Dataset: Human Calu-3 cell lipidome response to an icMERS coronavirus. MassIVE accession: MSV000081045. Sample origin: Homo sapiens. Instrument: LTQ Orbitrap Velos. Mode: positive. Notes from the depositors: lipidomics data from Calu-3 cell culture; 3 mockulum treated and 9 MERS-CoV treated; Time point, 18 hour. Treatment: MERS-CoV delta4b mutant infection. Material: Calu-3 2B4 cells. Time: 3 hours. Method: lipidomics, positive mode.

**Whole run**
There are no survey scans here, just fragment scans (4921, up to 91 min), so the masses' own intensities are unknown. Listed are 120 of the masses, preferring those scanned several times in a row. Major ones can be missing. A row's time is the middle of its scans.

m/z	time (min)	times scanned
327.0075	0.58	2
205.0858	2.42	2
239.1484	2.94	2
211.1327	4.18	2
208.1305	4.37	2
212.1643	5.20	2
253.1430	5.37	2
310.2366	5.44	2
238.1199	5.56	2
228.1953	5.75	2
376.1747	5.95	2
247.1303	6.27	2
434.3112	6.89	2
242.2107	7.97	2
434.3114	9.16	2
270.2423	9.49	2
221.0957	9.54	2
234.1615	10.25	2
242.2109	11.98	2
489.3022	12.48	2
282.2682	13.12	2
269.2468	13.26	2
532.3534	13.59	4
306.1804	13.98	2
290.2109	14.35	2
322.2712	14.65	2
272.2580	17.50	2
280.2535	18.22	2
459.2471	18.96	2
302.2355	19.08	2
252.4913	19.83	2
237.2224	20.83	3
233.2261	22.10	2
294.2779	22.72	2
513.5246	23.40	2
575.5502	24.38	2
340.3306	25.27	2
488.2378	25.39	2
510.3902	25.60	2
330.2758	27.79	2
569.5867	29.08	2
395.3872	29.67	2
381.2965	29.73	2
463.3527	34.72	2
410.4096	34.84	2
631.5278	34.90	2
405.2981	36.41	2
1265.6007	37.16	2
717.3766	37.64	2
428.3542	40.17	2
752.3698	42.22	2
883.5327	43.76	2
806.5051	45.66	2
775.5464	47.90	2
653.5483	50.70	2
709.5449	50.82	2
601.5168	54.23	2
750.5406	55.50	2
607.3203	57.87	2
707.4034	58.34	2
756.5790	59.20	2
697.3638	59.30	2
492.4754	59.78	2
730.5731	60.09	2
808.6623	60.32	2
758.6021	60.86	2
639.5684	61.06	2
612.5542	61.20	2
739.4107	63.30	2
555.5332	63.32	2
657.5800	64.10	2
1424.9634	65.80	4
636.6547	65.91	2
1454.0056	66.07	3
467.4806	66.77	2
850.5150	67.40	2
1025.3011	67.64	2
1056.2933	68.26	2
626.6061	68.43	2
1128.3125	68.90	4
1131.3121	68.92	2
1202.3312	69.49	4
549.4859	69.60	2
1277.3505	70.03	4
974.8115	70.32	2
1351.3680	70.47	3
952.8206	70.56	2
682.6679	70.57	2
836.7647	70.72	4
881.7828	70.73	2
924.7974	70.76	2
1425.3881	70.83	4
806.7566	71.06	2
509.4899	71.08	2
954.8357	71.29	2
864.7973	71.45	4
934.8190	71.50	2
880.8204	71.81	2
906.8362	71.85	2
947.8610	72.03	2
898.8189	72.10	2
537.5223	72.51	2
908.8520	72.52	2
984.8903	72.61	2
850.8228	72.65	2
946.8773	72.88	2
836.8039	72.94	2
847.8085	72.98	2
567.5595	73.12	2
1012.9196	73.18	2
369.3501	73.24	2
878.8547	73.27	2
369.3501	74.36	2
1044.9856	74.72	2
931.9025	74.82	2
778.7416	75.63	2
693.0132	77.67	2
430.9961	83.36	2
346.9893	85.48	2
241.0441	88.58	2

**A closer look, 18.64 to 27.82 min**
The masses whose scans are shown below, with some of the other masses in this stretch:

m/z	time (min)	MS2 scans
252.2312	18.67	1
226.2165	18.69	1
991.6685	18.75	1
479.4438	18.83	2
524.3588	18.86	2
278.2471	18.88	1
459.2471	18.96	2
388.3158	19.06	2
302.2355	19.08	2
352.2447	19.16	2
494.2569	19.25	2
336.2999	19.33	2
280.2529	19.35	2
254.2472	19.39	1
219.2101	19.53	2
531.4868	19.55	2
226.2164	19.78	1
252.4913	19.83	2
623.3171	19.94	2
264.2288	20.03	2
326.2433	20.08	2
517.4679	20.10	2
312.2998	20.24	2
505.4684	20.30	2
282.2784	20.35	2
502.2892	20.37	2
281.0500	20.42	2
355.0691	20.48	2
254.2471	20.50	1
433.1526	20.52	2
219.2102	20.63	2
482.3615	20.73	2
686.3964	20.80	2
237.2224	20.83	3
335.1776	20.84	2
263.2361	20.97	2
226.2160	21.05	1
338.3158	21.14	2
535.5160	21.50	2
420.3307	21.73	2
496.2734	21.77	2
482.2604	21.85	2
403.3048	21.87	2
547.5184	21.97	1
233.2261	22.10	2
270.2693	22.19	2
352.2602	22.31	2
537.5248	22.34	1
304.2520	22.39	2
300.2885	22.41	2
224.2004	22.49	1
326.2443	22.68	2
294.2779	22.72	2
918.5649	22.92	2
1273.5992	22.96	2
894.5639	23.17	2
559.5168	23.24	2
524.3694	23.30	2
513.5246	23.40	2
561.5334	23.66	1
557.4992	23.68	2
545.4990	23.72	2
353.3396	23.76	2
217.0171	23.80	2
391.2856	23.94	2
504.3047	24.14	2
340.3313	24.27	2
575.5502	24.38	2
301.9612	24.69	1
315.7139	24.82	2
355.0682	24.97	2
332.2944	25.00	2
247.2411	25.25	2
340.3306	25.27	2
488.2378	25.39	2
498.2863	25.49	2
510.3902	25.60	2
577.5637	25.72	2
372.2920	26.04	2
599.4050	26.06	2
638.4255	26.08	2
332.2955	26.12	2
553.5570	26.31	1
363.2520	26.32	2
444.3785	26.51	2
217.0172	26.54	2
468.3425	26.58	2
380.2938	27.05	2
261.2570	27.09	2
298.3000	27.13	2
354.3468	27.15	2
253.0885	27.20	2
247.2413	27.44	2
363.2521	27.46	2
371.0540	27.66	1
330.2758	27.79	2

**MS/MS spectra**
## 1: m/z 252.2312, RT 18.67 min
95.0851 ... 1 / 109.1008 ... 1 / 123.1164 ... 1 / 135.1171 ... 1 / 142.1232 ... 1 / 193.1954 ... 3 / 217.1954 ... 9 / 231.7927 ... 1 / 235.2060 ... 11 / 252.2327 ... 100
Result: Tentative composition C16H30NO+. (p = 0.81).
Fragment ions:
  252.2327: precursor
  235.2060: C16H27O+
  217.1954: C16H25+
  193.1954: C14H25+
  142.1232: C8H16NO+
  135.1171: C10H15+
  123.1164: C9H15+
  109.1008: C8H13+
  95.0851: C7H11+

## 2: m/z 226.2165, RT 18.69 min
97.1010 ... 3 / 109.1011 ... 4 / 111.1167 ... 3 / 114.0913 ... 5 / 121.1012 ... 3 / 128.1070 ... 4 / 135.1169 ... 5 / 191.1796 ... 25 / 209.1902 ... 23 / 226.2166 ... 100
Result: Ion formula C14H28NO+; adduct and structure open. (p = 0.92). Class: Fatty Acyls.
Fragment ions:
  226.2166: precursor
  209.1902: C14H25O+
  191.1796: C14H23+
  128.1070: C7H14NO+
  121.1012: C9H13+
  114.0913: C6H12NO+
  111.1167: C8H15+
  109.1011: C8H13+
  97.1010: C7H13+

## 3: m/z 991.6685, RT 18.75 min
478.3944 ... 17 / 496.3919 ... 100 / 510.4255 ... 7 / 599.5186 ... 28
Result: Ion formula C48H101N2O14P2+; adduct and structure open. This scan alone may not settle the call. (p = 0.93).
Fragment ions:
  496.3919: C29H55NO3P+

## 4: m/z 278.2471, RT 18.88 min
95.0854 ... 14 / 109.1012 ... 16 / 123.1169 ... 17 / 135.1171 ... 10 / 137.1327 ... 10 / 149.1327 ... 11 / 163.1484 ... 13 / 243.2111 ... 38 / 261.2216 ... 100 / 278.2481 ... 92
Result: Ion formula C18H32NO+; adduct and structure open. (p = 0.98).
Fragment ions:
  278.2481: precursor
  261.2216: C18H29O+
  243.2111: C18H27+
  163.1484: C12H19+
  149.1327: C11H17+
  137.1327: C10H17+
  135.1171: C10H15+
  123.1169: C9H15+
  109.1012: C8H13+
  95.0854: C7H11+

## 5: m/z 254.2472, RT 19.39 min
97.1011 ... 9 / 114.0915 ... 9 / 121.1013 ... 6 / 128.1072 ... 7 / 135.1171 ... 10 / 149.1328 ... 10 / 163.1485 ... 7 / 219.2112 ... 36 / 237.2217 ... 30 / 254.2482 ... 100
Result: C16H32NO+; most likely C16H31NO as [M+H]+. No structure assigned. (p = 0.91). Class: Fatty Acyls.
Fragment ions:
  254.2482: precursor
  237.2217: C16H29O+
  219.2112: C16H27+
  135.1171: C10H15+
  128.1072: C7H14NO+
  121.1013: C9H13+
  114.0915: C6H12NO+
  97.1011: C7H13+

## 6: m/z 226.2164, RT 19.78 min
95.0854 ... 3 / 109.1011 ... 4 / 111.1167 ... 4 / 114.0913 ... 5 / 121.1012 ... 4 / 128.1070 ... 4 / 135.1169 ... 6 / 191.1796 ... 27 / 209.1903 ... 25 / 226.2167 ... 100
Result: Ion formula C14H28NO+; adduct and structure open. (p = 0.92). Class: Fatty Acyls.
Fragment ions:
  226.2167: precursor
  209.1903: C14H25O+
  191.1796: C14H23+
  128.1070: C7H14NO+
  121.1012: C9H13+
  114.0913: C6H12NO+
  111.1167: C8H15+
  109.1011: C8H13+
  95.0854: C7H11+

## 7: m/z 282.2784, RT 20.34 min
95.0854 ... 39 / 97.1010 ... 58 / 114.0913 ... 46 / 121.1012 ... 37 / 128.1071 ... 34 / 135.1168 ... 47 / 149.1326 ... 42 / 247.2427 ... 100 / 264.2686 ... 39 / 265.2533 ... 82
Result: [M+H]+ of C18H35NO. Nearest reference: FA 18:1 amide; the fit is partial. Class: fatty acid amide.
Fragment ions:
  265.2533: C18H33O+
  247.2427: C18H31+
  149.1326: C11H17+
  135.1168: C10H15+
  128.1071: C7H14NO+
  121.1012: C9H13+
  114.0913: C6H12NO+
  97.1010: C7H13+
  95.0854: C7H11+

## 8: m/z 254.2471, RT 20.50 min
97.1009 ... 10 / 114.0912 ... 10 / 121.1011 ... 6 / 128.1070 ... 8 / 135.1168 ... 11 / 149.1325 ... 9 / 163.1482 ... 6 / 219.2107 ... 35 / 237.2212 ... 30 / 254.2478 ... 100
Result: C16H32NO+; most likely C16H31NO as [M+H]+. No structure assigned. (p = 0.91). Class: Fatty Acyls.
Fragment ions:
  254.2478: precursor
  237.2212: C16H29O+
  219.2107: C16H27+
  135.1168: C10H15+
  128.1070: C7H14NO+
  121.1011: C9H13+
  114.0912: C6H12NO+
  97.1009: C7H13+

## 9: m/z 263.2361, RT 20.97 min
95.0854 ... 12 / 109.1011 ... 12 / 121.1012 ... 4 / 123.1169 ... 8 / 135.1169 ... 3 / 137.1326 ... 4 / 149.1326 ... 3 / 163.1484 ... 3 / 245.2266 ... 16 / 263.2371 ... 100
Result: Ion formula C18H31O+; adduct and structure open. (p = 1.00). Class: Fatty Acyls.
Fragment ions:
  263.2371: precursor
  245.2266: C18H29+
  163.1484: C12H19+
  149.1326: C11H17+
  137.1326: C10H17+
  135.1169: C10H15+
  123.1169: C9H15+
  121.1012: C9H13+
  109.1011: C8H13+
  95.0854: C7H11+

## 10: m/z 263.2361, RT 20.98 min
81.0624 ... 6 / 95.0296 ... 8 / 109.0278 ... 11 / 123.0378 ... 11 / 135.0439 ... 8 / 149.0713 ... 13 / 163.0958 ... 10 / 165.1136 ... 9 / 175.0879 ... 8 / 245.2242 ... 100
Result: Ion formula C18H31O+; adduct and structure open. This scan alone may not settle the call.

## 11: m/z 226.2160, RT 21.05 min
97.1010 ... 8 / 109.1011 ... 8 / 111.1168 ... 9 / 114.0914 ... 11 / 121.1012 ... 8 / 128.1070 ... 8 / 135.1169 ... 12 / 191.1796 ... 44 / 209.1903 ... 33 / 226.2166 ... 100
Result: Ion formula C14H28NO+; adduct and structure open. (p = 0.92). Class: Fatty Acyls.
Fragment ions:
  226.2166: precursor
  209.1903: C14H25O+
  191.1796: C14H23+
  128.1070: C7H14NO+
  121.1012: C9H13+
  114.0914: C6H12NO+
  111.1168: C8H15+
  109.1011: C8H13+
  97.1010: C7H13+

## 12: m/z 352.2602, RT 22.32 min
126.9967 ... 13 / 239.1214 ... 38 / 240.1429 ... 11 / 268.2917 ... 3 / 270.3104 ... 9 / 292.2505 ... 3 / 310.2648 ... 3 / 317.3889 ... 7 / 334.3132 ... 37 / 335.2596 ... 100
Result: Tentative composition C22H35NNaO+. This ion alone may not settle the call. (p = 0.71).
Fragment ions:
  335.2596: C22H34NNa+•

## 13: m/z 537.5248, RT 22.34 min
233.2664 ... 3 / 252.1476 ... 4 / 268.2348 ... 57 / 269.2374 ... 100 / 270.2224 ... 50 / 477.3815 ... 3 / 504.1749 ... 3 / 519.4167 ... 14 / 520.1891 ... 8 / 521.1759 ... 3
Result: Tentative composition C34H67N2O2+. What was isolated is the M+2 isotope of that ion.

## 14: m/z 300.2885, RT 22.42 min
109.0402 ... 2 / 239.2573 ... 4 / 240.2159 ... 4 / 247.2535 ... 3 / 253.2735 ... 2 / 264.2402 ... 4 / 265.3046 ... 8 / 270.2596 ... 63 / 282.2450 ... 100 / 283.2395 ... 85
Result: Tentative composition C18H38NO2+. Much of the strong signal is not assigned to this ion.

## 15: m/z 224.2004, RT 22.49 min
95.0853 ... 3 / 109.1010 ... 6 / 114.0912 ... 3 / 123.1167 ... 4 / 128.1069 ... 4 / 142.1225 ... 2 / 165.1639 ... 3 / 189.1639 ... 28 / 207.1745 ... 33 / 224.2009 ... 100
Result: Tentatively the lipid FA 14:2 amide (C14H25NO, [M+H]+). (p = 0.75).
Fragment ions:
  224.2009: precursor
  207.1745: C14H23O+
  189.1639: C14H21+
  165.1639: C12H21+
  142.1225: C8H16NO+
  128.1069: C7H14NO+
  123.1167: C9H15+
  114.0912: C6H12NO+
  109.1010: C8H13+
  95.0853: C7H11+

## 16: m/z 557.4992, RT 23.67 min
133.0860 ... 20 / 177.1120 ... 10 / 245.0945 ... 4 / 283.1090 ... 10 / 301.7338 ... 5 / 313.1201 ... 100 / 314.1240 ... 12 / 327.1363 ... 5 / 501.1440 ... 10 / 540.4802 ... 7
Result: Tentative composition C34H66N2NaO2+. This ion alone may not settle the call. Much of the strong signal is not assigned to this ion.

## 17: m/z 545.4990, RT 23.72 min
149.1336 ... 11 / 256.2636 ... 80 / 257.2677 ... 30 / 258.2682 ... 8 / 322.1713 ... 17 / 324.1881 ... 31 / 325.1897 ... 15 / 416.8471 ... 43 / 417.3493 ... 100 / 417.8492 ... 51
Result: Tentative composition C33H66N2NaO2+. This ion alone may not settle the call.

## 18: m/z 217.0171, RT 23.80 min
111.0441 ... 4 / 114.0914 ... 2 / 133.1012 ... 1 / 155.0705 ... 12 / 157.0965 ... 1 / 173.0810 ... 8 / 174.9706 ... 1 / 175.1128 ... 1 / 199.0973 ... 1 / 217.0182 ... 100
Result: By mass alone: 111.0441 C6H7O2+. No formula scored well. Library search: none.

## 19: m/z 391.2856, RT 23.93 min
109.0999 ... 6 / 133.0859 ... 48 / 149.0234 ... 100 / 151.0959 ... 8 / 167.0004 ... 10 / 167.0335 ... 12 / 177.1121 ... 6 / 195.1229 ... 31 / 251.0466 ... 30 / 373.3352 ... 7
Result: By mass alone: 133.0859 C6H13O3+. Often a marker: 133.0859 (polyethylene glycol unit); isomers are possible. No formula scored well. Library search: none.

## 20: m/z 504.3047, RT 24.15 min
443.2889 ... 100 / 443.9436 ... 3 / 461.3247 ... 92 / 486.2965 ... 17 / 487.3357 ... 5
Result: Tentative composition C23H48NNaO7P+. (p = 0.81).
Fragment ions:
  486.2965: C23H46NNaO6P+
  443.2889: C22H45NaO5P+

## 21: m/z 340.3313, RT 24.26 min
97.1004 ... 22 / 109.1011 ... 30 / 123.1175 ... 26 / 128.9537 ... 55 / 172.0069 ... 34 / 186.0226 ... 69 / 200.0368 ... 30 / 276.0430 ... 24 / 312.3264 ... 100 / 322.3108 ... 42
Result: By mass alone: 123.1175 C9H15+, 109.1011 C8H13+. No formula scored well. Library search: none.

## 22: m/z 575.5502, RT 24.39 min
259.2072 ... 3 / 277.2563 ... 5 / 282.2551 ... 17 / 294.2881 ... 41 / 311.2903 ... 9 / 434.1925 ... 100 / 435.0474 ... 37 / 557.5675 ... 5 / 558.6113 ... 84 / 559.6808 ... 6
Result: Ion formula C37H71N2O2+; adduct and structure open. This scan alone may not settle the call. Much of the strong signal is not assigned to this ion.

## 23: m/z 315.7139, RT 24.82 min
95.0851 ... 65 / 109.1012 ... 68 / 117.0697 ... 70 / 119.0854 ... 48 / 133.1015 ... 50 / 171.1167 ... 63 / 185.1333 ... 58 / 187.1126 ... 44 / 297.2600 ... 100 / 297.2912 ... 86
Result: By mass alone: 109.1012 C8H13+, 95.0851 C7H11+. No formula scored well. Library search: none.

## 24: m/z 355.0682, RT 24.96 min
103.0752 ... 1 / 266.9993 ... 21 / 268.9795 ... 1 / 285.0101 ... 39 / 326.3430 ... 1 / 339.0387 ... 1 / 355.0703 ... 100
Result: Likely siloxane background ion. (p = 0.95)

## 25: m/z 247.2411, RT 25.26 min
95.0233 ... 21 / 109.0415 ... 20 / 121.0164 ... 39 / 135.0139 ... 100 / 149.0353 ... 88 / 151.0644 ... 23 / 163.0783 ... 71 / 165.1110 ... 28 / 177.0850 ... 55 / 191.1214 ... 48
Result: Ion formula C18H31+; adduct and structure open. This scan alone may not settle the call. Much of the strong signal is not assigned to this ion.

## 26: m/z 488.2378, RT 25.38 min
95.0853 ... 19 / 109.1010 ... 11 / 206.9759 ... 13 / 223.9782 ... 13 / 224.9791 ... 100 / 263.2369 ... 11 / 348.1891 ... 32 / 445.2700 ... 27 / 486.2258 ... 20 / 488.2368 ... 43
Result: By mass alone: 109.1010 C8H13+, 95.0853 C7H11+. No formula scored well. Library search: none.

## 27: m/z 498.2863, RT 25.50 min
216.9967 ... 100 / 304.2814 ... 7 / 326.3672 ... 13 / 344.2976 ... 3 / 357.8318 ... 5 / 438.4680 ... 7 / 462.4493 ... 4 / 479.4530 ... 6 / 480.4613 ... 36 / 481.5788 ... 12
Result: Tentative composition C26H44NO6S+. This scan alone may not settle the call.

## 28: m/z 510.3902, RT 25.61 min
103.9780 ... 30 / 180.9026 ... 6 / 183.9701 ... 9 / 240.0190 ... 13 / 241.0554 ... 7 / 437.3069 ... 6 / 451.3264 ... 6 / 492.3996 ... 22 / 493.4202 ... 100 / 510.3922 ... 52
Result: Tentative composition C26H57NO6P+. This scan alone may not settle the call.

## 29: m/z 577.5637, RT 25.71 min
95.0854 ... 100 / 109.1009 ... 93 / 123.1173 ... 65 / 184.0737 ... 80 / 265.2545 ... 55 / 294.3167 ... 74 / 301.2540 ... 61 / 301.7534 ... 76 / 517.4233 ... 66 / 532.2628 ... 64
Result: By mass alone: 123.1173 C9H15+, 109.1009 C8H13+, 95.0854 C7H11+. No formula scored well. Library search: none.

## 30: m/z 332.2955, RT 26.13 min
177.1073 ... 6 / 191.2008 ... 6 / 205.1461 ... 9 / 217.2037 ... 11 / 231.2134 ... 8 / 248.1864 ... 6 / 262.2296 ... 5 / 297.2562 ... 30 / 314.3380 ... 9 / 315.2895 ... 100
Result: Tentative composition C22H38NO+. This scan alone may not settle the call.

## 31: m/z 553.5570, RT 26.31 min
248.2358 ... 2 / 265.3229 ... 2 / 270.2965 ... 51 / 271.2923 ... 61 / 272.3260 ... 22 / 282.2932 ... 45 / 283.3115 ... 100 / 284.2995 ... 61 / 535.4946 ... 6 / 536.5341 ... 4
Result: Tentative composition C35H71N2O2+. What was isolated is the M+2 isotope of that ion.

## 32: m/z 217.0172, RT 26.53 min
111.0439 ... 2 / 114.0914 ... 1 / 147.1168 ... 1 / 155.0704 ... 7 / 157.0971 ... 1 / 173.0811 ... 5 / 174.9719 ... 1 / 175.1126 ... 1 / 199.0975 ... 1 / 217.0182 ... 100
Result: Losses from the precursor: C3H6 to 174.9719. By mass alone: 111.0439 C6H7O2+. No formula scored well. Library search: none.

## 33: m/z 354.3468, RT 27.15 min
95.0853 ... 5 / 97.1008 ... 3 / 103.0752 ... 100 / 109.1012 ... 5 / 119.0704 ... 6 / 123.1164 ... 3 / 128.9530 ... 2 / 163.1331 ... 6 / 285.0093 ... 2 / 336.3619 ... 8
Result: By mass alone: 119.0704 C5H11O3+, 103.0752 C5H11O2+. No formula scored well. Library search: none.

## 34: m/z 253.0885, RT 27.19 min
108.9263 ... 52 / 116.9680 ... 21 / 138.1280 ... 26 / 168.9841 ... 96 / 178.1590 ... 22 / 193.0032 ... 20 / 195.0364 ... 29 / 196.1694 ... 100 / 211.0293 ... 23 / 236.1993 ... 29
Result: No formula scored well. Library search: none.

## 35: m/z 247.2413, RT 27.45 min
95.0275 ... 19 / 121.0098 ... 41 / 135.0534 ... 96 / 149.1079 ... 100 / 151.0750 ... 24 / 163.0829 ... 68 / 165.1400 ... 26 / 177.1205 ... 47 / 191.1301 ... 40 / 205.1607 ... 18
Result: Tentative composition C18H31+. Much of the strong signal is not assigned to this ion.

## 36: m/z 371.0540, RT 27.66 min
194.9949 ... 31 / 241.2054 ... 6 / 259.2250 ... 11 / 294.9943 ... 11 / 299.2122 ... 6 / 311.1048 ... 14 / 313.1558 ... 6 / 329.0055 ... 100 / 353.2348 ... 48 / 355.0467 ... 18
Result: Likely metal adduct ion. This scan alone may not settle the call. (p = 0.75)

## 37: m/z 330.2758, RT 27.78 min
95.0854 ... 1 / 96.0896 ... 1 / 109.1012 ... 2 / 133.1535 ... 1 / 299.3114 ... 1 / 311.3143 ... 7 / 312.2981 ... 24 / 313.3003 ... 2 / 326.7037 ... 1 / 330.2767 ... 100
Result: Tentative composition C20H37NNaO+. This ion alone may not settle the call.

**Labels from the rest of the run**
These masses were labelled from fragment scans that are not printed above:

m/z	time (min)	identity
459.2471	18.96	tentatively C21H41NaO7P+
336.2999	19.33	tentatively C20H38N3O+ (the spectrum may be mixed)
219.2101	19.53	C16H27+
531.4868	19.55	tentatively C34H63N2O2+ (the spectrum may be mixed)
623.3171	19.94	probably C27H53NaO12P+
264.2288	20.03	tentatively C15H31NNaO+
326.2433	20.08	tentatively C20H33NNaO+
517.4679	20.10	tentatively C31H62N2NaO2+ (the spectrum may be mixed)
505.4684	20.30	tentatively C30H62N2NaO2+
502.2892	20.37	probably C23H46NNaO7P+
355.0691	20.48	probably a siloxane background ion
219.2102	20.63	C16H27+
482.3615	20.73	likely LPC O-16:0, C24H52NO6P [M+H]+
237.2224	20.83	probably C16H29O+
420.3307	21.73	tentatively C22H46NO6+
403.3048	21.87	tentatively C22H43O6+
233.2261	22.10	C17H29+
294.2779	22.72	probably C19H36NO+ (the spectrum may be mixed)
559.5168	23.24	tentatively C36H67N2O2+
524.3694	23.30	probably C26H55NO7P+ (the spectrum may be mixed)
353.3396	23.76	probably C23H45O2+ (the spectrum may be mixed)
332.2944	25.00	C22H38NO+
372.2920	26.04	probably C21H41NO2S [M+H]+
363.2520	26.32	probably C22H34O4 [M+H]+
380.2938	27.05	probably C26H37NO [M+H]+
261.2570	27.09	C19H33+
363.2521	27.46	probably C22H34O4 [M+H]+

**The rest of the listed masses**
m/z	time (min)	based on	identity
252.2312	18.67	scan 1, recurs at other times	tentatively C16H30NO+ (perhaps background, or a peak's tail)
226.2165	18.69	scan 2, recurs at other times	C14H28NO+ (perhaps background, or a peak's tail)
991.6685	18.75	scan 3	probably C48H101N2O14P2+
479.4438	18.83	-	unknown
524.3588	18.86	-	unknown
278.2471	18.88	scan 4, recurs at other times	C18H32NO+ (perhaps background, or a peak's tail)
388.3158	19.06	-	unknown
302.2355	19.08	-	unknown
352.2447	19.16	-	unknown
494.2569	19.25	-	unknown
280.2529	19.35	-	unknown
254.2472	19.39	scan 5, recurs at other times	probably C16H31NO [M+H]+ (perhaps background, or a peak's tail)
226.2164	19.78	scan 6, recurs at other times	C14H28NO+ (perhaps background, or a peak's tail)
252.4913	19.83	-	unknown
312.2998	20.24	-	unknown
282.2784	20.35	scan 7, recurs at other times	tentatively FA 18:1 amide or an isomer, C18H35NO [M+H]+, usually a lab contaminant (perhaps background, or a peak's tail)
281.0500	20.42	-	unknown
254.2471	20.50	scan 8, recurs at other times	probably C16H31NO [M+H]+ (perhaps background, or a peak's tail)
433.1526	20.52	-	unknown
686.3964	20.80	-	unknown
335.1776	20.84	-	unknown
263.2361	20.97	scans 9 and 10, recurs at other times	C18H31O+ (perhaps background, or a peak's tail)
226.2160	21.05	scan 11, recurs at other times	C14H28NO+ (perhaps background, or a peak's tail)
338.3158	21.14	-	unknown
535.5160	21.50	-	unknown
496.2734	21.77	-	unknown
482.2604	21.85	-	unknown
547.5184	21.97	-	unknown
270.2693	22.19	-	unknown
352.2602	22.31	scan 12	tentatively C22H35NNaO+
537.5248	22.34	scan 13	perhaps an isotope peak of C34H67N2O2+
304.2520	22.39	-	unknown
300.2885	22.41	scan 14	tentatively C18H38NO2+ (the spectrum may be mixed)
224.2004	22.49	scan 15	tentatively FA 14:2 amide, C14H25NO [M+H]+
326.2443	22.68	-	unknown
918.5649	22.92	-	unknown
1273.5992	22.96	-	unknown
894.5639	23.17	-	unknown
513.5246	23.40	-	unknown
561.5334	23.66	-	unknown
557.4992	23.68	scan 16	tentatively C34H66N2NaO2+ (the spectrum may be mixed)
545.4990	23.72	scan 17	tentatively C33H66N2NaO2+
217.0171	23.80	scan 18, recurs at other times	unknown (perhaps background, or a peak's tail)
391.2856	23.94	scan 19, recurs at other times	unknown (perhaps background, or a peak's tail)
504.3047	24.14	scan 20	tentatively C23H48NNaO7P+
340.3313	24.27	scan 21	unknown
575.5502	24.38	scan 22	probably C37H71N2O2+ (the spectrum may be mixed)
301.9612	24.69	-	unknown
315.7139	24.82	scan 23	unknown
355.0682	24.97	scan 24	probably a siloxane background ion
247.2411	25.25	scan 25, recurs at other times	probably C18H31+ (the spectrum may be mixed) (perhaps background, or a peak's tail)
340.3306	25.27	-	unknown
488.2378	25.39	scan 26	unknown
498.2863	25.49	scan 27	tentatively C26H44NO6S+
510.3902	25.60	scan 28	tentatively C26H57NO6P+
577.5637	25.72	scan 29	unknown
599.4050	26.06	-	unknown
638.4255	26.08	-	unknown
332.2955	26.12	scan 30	tentatively C22H38NO+
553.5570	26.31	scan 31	perhaps an isotope peak of C35H71N2O2+
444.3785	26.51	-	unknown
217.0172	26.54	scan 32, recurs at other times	unknown (perhaps background, or a peak's tail)
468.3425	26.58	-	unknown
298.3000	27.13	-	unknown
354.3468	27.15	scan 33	unknown
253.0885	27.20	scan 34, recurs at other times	unknown (perhaps background, or a peak's tail)
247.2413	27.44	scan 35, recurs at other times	tentatively C18H31+ (the spectrum may be mixed) (perhaps background, or a peak's tail)
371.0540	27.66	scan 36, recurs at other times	probably a metal adduct ion (perhaps background, or a peak's tail)
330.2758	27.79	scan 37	tentatively C20H37NNaO+